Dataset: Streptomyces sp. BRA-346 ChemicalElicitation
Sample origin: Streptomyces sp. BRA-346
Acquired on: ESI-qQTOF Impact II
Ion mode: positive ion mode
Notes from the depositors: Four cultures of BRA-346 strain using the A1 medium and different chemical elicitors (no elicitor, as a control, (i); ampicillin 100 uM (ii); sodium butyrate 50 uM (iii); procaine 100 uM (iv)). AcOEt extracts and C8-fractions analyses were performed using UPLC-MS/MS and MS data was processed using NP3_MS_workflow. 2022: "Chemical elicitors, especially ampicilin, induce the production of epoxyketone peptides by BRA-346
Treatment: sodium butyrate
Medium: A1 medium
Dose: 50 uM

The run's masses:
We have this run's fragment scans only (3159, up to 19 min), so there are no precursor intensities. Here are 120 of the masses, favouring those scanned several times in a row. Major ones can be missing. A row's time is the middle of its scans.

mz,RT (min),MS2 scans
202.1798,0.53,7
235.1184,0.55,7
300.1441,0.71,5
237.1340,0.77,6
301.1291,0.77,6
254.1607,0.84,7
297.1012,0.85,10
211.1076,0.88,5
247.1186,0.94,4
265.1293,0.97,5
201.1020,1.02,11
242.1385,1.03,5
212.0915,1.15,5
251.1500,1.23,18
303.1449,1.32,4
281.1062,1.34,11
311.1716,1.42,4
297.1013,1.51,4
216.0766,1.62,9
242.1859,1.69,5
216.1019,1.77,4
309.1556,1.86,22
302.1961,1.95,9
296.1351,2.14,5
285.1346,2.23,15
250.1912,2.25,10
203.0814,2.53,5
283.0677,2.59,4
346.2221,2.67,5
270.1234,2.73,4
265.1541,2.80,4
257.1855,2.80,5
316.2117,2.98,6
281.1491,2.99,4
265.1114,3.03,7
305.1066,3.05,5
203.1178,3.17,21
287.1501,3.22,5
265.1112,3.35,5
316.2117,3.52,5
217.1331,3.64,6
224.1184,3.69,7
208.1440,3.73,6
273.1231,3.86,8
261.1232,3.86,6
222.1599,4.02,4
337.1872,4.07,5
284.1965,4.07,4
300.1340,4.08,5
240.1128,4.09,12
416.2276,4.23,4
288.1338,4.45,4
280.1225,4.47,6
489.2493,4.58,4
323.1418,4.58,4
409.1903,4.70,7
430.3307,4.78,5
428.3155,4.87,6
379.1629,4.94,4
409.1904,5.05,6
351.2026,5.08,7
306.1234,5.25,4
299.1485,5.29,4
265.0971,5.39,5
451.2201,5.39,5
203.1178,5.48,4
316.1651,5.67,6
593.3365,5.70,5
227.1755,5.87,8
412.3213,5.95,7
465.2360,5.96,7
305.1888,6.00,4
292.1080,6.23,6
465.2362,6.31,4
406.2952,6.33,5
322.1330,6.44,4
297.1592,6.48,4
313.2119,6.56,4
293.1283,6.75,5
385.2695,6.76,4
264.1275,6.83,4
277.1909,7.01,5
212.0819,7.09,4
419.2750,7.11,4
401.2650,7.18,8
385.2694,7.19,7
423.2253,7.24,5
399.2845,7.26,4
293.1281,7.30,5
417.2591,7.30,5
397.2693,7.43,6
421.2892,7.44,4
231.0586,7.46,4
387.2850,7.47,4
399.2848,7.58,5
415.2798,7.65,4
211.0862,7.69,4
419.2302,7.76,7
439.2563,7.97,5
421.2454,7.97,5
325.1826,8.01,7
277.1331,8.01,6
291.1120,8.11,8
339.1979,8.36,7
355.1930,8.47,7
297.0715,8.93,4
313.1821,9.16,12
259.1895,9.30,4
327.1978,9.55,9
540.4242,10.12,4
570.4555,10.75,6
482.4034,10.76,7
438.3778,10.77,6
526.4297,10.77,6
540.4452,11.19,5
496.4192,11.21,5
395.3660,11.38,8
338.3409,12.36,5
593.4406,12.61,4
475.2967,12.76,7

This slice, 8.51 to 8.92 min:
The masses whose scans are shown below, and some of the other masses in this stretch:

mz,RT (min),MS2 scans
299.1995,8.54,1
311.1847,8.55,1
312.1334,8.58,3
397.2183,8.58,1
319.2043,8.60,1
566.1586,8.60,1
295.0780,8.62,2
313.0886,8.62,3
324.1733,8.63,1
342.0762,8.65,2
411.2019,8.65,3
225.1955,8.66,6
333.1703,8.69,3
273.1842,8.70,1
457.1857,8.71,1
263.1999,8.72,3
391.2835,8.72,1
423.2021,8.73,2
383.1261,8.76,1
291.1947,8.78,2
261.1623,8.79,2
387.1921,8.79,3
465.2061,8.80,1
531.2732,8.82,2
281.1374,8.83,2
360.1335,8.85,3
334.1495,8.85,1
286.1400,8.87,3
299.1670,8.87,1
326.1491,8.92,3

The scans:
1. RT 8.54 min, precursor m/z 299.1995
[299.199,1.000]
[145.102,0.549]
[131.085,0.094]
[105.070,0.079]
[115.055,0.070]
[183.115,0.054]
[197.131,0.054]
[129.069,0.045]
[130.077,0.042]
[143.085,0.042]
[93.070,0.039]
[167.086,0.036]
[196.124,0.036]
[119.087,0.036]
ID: Composition C20H27O2+; not identified further.
Fragment ions: 93.070 = C7H9+; 105.070 = C8H9+; 115.055 = C9H7+; 129.069 = C10H9+; 131.085 = C10H11+; 143.085 = C11H11+; 145.102 = C11H13+; 167.086 = C13H11+; 299.199 = precursor

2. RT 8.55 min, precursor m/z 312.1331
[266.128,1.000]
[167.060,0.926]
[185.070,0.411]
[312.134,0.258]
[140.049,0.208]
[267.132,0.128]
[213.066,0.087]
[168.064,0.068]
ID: Likely formula C17H17N3O3 ([M+H]+, ion C17H18N3O3+).
Fragment ions: 140.049 = C10H6N+; 167.060 = C11H7N2+; 185.070 = C11H9N2O+; 213.066 = C12H9N2O2+ loss of C5H9NO; 266.128 = C16H16N3O+ loss of CH2O2; 312.134 = precursor
Possible structures for C17H17N3O3 [M+H]+ (probability): CC(C)C(NC(=O)c1cc2c(cn1)[nH]c1ccccc12)C(=O)O, p=31%; CC(C)C(NC(=O)c1nccc2c1[nH]c1ccccc12)C(=O)O (in silico), p=9%; none of these, p=60%

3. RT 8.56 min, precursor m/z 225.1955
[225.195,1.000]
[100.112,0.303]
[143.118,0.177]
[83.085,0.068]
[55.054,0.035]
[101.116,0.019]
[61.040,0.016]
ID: Best structure, with high confidence: Dicyclohexylurea, O=C(NC1CCCCC1)NC1CCCCC1 (C13H24N2O, [M+H]+). Class: Organic carbonic acids and derivatives.
Fragment ions: 55.054 = C4H7+; 83.085 = C6H11+ (piece *C1CCCCC1); 100.112 = C6H14N+ (piece *NC1CCCCC1); 143.118 = C7H15N2O+ (piece *NC(=O)NC1CCCCC1); 225.195 = precursor
Possible structures for C13H24N2O [M+H]+ (probability): Dicyclohexylurea, O=C(NC1CCCCC1)NC1CCCCC1, p=97%; none of these, p=3%

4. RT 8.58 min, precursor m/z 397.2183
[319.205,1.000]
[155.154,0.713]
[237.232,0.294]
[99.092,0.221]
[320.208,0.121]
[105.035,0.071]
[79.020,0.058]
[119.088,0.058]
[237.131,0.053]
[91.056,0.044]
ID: Fragments with one fitting formula: 155.154 C9H19N2+, 99.092 C5H11N2+.

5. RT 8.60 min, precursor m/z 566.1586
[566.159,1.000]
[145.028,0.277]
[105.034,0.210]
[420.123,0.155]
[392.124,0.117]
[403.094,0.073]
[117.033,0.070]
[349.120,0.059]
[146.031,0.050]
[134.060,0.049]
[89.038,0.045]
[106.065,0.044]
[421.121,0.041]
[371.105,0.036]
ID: Fragments with one fitting formula: 106.065 C7H8N+, 89.038 C7H5+.

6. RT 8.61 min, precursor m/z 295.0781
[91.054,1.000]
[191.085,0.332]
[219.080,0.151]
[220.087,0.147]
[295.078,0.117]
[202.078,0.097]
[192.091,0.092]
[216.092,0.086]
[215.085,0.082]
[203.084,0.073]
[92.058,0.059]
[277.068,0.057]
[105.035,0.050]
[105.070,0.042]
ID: Composition C18H15O2S+; not identified further. This ion alone may not settle the call.
Fragment ions: 91.054 = C7H7+; 105.070 = C8H9+; 191.085 = C15H11+; 215.085 = C17H11+ loss of CH4O2S; 219.080 = C16H11O+ loss of C2H4OS; 220.087 = C16H12O+•; 277.068 = C18H13OS+ loss of H2O; 295.078 = precursor

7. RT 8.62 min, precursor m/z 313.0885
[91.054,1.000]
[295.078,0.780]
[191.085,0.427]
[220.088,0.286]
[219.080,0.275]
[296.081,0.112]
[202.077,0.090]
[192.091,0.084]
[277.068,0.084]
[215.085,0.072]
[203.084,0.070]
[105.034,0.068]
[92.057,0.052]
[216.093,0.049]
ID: Likely formula C18H16O3S ([M+H]+, ion C18H17O3S+).
Fragment ions: 91.054 = C7H7+; 105.034 = C7H5O+; 191.085 = C15H11+; 203.084 = C16H11+; 215.085 = C17H11+; 219.080 = C16H11O+ loss of C2H6O2S; 220.088 = C16H12O+•; 277.068 = C18H13OS+ loss of 2 H2O; 295.078 = C18H15O2S+ loss of H2O

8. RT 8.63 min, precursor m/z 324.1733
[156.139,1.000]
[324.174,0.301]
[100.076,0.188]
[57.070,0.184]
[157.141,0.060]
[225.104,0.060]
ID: Tentative formulas, best first: C16H26N3O2S+, score 0.61. Top candidate: [M+H]+ of C16H25N3O2S. Assuming C16H26N3O2S+: assigned product ions: 156.139 C9H18NO+, 100.076 C5H10NO+, 57.070 C4H9+.

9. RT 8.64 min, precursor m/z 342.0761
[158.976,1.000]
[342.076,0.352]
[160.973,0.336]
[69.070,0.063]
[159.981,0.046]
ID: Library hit: Propiconazole; C15H17Cl2N3O2; [M+H]+; Clc1ccc(C2(Cn3cncn3)OCC(CCC)O2)c(Cl)c1. Class: Benzenoids > Benzene and substituted derivatives.
Fragment ions: 158.976 = C7H5Cl2+; 342.076 = precursor

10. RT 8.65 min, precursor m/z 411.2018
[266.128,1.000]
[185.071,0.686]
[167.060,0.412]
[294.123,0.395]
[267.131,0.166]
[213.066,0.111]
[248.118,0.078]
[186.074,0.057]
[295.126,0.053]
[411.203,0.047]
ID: [M+H]+ of C22H26N4O4; probably CC(C)C(NC(=O)C(NC(=O)c1cc2c(cn1)[nH]c1ccccc12)C(C)C)C(=O)O or a near isomer. Class: Carboxylic acids and derivatives.
Fragment ions: 167.060 = C11H7N2+; 185.071 = C11H9N2O+; 213.066 = C12H9N2O2+; 248.118 = C16H14N3+; 266.128 = C16H16N3O+; 294.123 = C17H16N3O2+; 411.203 = precursor

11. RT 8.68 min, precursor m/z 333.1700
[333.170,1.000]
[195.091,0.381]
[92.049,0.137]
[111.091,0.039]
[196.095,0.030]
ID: Fragments with one fitting formula: 111.091 C6H11N2+, 92.049 C6H6N+.

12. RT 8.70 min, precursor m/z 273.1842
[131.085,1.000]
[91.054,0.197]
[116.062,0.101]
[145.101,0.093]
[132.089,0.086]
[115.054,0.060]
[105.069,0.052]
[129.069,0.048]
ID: Composition C18H25O2+; not identified further.
Fragment ions: 91.054 = C7H7+; 105.069 = C8H9+; 115.054 = C9H7+; 116.062 = C9H8+•; 129.069 = C10H9+; 131.085 = C10H11+; 145.101 = C11H13+

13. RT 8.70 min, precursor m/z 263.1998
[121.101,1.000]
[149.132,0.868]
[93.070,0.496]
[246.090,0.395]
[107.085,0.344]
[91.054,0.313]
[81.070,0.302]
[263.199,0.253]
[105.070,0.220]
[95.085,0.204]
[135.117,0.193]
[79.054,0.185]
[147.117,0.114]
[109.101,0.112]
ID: Composition C17H27O2+; not identified further.
Fragment ions: 79.054 = C6H7+; 81.070 = C6H9+; 91.054 = C7H7+; 93.070 = C7H9+; 95.085 = C7H11+; 105.070 = C8H9+; 107.085 = C8H11+; 109.101 = C8H13+; 121.101 = C9H13+; 135.117 = C10H15+; 147.117 = C11H15+; 149.132 = C11H17+; 263.199 = precursor

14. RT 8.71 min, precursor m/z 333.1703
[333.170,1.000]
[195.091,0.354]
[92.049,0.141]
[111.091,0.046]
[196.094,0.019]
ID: Tentative formulas, best first: C20H21N4O+, score 0.62. Top candidate: [M+H]+ of C20H20N4O. Assuming C20H21N4O+: assigned ions: 195.091 C13H11N2+, 111.091 C6H11N2+, 92.049 C6H6N+.

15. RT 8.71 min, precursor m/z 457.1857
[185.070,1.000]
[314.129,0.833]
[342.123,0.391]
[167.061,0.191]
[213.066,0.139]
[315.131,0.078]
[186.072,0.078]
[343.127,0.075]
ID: No annotation.

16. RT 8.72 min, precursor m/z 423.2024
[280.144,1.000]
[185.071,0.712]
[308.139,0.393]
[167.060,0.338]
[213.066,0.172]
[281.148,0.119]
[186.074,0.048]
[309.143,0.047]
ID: Tentatively CC(C)CC(NC(=O)c1cc2c(cn1)[nH]c1ccccc12)C(=O)N1CCCC1C(=O)O or a related isomer (C23H26N4O4, [M+H]+). Class: Carboxylic acids and derivatives.
Fragment ions: 167.060 = C11H7N2+; 185.071 = C11H9N2O+; 213.066 = C12H9N2O2+; 280.144 = C17H18N3O+; 308.139 = C18H18N3O2+

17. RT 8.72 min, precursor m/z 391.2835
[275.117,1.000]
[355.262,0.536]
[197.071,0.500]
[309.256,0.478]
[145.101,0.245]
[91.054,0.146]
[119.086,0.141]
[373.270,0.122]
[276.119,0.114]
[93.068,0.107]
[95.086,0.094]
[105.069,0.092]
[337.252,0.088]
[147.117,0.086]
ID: Composition C24H39O4+; not identified further.

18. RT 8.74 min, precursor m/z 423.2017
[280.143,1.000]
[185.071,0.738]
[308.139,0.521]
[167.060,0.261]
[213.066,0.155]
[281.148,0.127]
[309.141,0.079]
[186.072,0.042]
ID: Tentatively CC(C)CC(NC(=O)c1cc2c(cn1)[nH]c1ccccc12)C(=O)N1CCCC1C(=O)O or a related isomer (C23H26N4O4, [M+H]+). Class: Carboxylic acids and derivatives.
Fragment ions: 167.060 = C11H7N2+; 185.071 = C11H9N2O+; 213.066 = C12H9N2O2+; 280.143 = C17H18N3O+; 308.139 = C18H18N3O2+

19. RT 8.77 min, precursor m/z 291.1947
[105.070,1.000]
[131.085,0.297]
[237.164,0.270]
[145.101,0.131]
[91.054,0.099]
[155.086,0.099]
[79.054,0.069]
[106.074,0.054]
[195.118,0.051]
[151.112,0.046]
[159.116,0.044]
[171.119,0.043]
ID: Likely formula C18H26O3 ([M+H]+, ion C18H27O3+).
Fragment ions: 79.054 = C6H7+; 91.054 = C7H7+; 105.070 = C8H9+; 131.085 = C10H11+; 145.101 = C11H13+; 151.112 = C10H15O+; 155.086 = C12H11+; 159.116 = C12H15+; 237.164 = C18H21+ loss of 3 H2O

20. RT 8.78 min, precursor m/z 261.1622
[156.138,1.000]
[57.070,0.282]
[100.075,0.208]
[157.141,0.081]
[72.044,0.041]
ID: Tentative formulas, best first: C12H25N2O2S+, score 0.68. Top candidate: [M+H]+ of C12H24N2O2S. Assuming C12H25N2O2S+: fragment formulas: 156.138 C9H18NO+, 100.075 C5H10NO+, 72.044 C3H6NO+, 57.070 C4H9+.

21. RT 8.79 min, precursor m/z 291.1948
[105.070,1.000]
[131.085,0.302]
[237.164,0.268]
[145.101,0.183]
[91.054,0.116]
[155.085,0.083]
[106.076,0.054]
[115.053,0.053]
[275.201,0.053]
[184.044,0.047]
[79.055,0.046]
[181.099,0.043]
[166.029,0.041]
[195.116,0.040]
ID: Likely formula C18H26O3 ([M+H]+, ion C18H27O3+).
Fragment ions: 79.055 = C6H7+; 91.054 = C7H7+; 105.070 = C8H9+; 115.053 = C9H7+; 131.085 = C10H11+; 145.101 = C11H13+; 155.085 = C12H11+; 237.164 = C18H21+ loss of 3 H2O

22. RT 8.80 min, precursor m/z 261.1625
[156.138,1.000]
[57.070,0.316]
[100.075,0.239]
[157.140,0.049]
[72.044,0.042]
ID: Tentative formulas, best first: C12H25N2O2S+, score 0.82. Top candidate: [M+H]+ of C12H24N2O2S. Assuming C12H25N2O2S+: fragment formulas: 156.138 C9H18NO+, 100.075 C5H10NO+, 72.044 C3H6NO+, 57.070 C4H9+.

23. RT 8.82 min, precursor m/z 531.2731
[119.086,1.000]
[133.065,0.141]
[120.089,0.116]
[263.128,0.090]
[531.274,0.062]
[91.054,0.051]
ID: Tentative formulas, best first: C25H43N2O8S+, score 0.24. Fragments with one fitting formula: 119.086 C9H11+, 91.054 C7H7+.

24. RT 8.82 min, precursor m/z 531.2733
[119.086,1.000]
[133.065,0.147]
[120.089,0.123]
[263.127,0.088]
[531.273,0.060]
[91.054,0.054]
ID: Tentative formulas, best first: C25H43N2O8S+, score 0.31. Fragments with one fitting formula: 119.086 C9H11+, 91.054 C7H7+.

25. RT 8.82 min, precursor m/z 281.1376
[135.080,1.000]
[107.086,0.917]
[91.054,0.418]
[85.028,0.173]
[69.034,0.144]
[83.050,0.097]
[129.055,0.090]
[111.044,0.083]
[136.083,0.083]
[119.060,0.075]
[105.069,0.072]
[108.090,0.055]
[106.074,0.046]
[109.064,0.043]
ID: Composition C15H21O5+; not identified further.
Fragment ions: 69.034 = C4H5O+; 83.050 = C5H7O+; 85.028 = C4H5O2+; 91.054 = C7H7+; 105.069 = C8H9+; 107.086 = C8H11+; 109.064 = C7H9O+; 111.044 = C6H7O2+; 129.055 = C6H9O3+; 135.080 = C9H11O+
Possible structures for C15H22O6 [M+H-H2O]+ (probability): Cc1ccc(C2OC(CO)C(O)C(C(O)CO)O2)cc1C, p=9%; Cc1ccc(C2OCC(O)C(C(O)C(O)CO)O2)c(C)c1, p=5%; none of these, p=86%

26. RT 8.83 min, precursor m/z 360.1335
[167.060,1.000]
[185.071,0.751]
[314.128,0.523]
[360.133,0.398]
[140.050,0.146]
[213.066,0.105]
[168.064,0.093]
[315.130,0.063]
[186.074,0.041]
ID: Likely O=C(NC(Cc1ccccc1)C(=O)O)c1nccc2c1[nH]c1ccccc12 (C21H17N3O3, [M+H]+). Class: Carboxylic acids and derivatives.
Fragment ions: 140.050 = C10H6N+; 167.060 = C11H7N2+ (piece *c1nccc2c1[nH]c1ccccc12); 185.071 = C11H9N2O+; 213.066 = C12H9N2O2+; 314.128 = C20H16N3O+ loss of CH2O2; 360.133 = precursor
Possible structures for C21H17N3O3 [M+H]+ (probability): O=C(NC(Cc1ccccc1)C(=O)O)c1nccc2c1[nH]c1ccccc12, p=73%; O=C(NC(Cc1ccccc1)C(=O)O)c1cc2c(cn1)[nH]c1ccccc12, p=6%; none of these, p=21%

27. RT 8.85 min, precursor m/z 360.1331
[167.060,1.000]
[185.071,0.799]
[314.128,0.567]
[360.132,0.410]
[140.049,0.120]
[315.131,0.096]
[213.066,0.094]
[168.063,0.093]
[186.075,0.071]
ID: Likely O=C(NC(Cc1ccccc1)C(=O)O)c1nccc2c1[nH]c1ccccc12 (C21H17N3O3, [M+H]+). Class: Carboxylic acids and derivatives.
Fragment ions: 140.049 = C10H6N+; 167.060 = C11H7N2+ (piece *c1nccc2c1[nH]c1ccccc12); 185.071 = C11H9N2O+; 213.066 = C12H9N2O2+; 314.128 = C20H16N3O+ loss of CH2O2; 360.132 = precursor
Possible structures for C21H17N3O3 [M+H]+ (probability): O=C(NC(Cc1ccccc1)C(=O)O)c1nccc2c1[nH]c1ccccc12, p=73%; O=C(NC(Cc1ccccc1)C(=O)O)c1cc2c(cn1)[nH]c1ccccc12, p=6%; none of these, p=21%

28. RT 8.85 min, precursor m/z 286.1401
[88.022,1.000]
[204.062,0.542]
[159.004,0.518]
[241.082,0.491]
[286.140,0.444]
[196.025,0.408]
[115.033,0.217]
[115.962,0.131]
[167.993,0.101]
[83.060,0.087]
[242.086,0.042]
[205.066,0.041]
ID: Likely formula C13H23N3S2 ([M+H]+, ion C13H24N3S2+).
Fragment ions: 83.060 = C4H7N2+; 88.022 = C3H6NS+; 115.033 = C4H7N2S+; 115.962 = C3H2NS2+; 159.004 = C5H7N2S2+; 204.062 = C7H14N3S2+ loss of C6H10; 241.082 = C11H17N2S2+ loss of C2H7N; 286.140 = precursor
Possible structures for C13H23N3S2 [M+H]+ (probability): CN(C)C(=S)C(=NC1CCCCC1)C(=S)N(C)C (in silico), p=19%; none of these, p=81%

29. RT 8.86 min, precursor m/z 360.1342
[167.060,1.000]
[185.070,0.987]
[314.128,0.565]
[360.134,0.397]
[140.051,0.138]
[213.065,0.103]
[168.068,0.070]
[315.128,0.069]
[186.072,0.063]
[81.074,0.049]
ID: Likely O=C(NC(Cc1ccccc1)C(=O)O)c1nccc2c1[nH]c1ccccc12 (C21H17N3O3, [M+H]+). Class: Carboxylic acids and derivatives.
Fragment ions: 167.060 = C11H7N2+ (piece *c1nccc2c1[nH]c1ccccc12); 185.070 = C11H9N2O+; 314.128 = C20H16N3O+ loss of CH2O2; 360.134 = precursor
Possible structures for C21H17N3O3 [M+H]+ (probability): O=C(NC(Cc1ccccc1)C(=O)O)c1nccc2c1[nH]c1ccccc12, p=73%; O=C(NC(Cc1ccccc1)C(=O)O)c1cc2c(cn1)[nH]c1ccccc12, p=6%; none of these, p=21%

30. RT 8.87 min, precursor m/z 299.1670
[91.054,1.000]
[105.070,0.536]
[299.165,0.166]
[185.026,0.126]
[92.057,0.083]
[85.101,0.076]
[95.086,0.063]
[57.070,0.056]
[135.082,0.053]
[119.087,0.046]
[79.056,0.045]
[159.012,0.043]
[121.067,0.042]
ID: Likely formula C16H26O3S ([M+H]+, ion C16H27O3S+). Class: Benzene and substituted derivatives.
Fragment ions: 57.070 = C4H9+; 85.101 = C6H13+; 91.054 = C7H7+; 95.086 = C7H11+; 105.070 = C8H9+; 185.026 = C8H9O3S+; 299.165 = precursor
Possible structures for C16H26O3S [M+H]+ (probability): 4-decylbenzenesulfonic acid, CCCCCCCCCCc1ccc(S(=O)(=O)O)cc1, p=47%; none of these, p=53%

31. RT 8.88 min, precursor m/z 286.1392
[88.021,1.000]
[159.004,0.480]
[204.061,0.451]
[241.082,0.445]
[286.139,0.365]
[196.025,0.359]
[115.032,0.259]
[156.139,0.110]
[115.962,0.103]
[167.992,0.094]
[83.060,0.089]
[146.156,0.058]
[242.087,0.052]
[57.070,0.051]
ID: Likely formula C13H23N3S2 ([M+H]+, ion C13H24N3S2+).
Fragment ions: 57.070 = C4H9+; 83.060 = C4H7N2+; 88.021 = C3H6NS+; 115.032 = C4H7N2S+; 115.962 = C3H2NS2+; 159.004 = C5H7N2S2+; 204.061 = C7H14N3S2+ loss of C6H10; 241.082 = C11H17N2S2+ loss of C2H7N; 286.139 = precursor
Possible structures for C13H23N3S2 [M+H]+ (probability): CN(C)C(=S)C(=NC1CCCCC1)C(=S)N(C)C (in silico), p=19%; none of these, p=81%

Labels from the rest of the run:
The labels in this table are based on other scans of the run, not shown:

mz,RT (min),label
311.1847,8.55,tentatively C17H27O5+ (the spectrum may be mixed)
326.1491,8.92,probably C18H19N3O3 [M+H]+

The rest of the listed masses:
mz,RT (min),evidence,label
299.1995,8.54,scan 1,C20H27O2+
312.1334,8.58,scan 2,probably C17H17N3O3 [M+H]+
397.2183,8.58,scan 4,unlabelled
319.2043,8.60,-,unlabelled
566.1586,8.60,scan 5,unlabelled
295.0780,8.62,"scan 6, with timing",probably [M+H-H2O]+ of the molecule that gives 313.0886 (C18H16O3S)
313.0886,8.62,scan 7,probably C18H16O3S [M+H]+
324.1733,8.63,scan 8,unlabelled
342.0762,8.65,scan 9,"putatively Propiconazole, C15H17Cl2N3O2 [M+H]+"
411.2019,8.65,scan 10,"likely CC(C)C(NC(=O)C(NC(=O)c1cc2c(cn1)[nH]c1ccccc12)C(C)C)C(=O)O or an isomer, C22H26N4O4 [M+H]+"
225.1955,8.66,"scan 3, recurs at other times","Dicyclohexylurea, C13H24N2O [M+H]+, usually a lab contaminant (perhaps background, or a peak's tail)"
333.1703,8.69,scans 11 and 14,unlabelled
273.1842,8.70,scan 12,C18H25O2+
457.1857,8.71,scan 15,unlabelled
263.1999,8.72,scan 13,C17H27O2+
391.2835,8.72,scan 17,probably C24H39O4+
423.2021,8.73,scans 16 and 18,"tentatively CC(C)CC(NC(=O)c1cc2c(cn1)[nH]c1ccccc12)C(=O)N1CCCC1C(=O)O or an isomer, C23H26N4O4 [M+H]+"
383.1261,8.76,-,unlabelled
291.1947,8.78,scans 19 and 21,probably C18H26O3 [M+H]+
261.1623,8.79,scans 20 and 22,unlabelled
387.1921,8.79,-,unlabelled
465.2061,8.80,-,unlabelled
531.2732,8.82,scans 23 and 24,unlabelled
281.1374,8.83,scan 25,C15H21O5+
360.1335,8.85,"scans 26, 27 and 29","likely O=C(NC(Cc1ccccc1)C(=O)O)c1nccc2c1[nH]c1ccccc12, C21H17N3O3 [M+H]+"
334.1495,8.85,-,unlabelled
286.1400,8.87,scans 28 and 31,probably C13H23N3S2 [M+H]+
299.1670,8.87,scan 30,probably C16H26O3S [M+H]+

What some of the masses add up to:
- At 8.62 min, 2 masses probably come from one molecule, C18H16O3S: 313.0886 [M+H]+ and 295.0780 [M+H-H2O]+.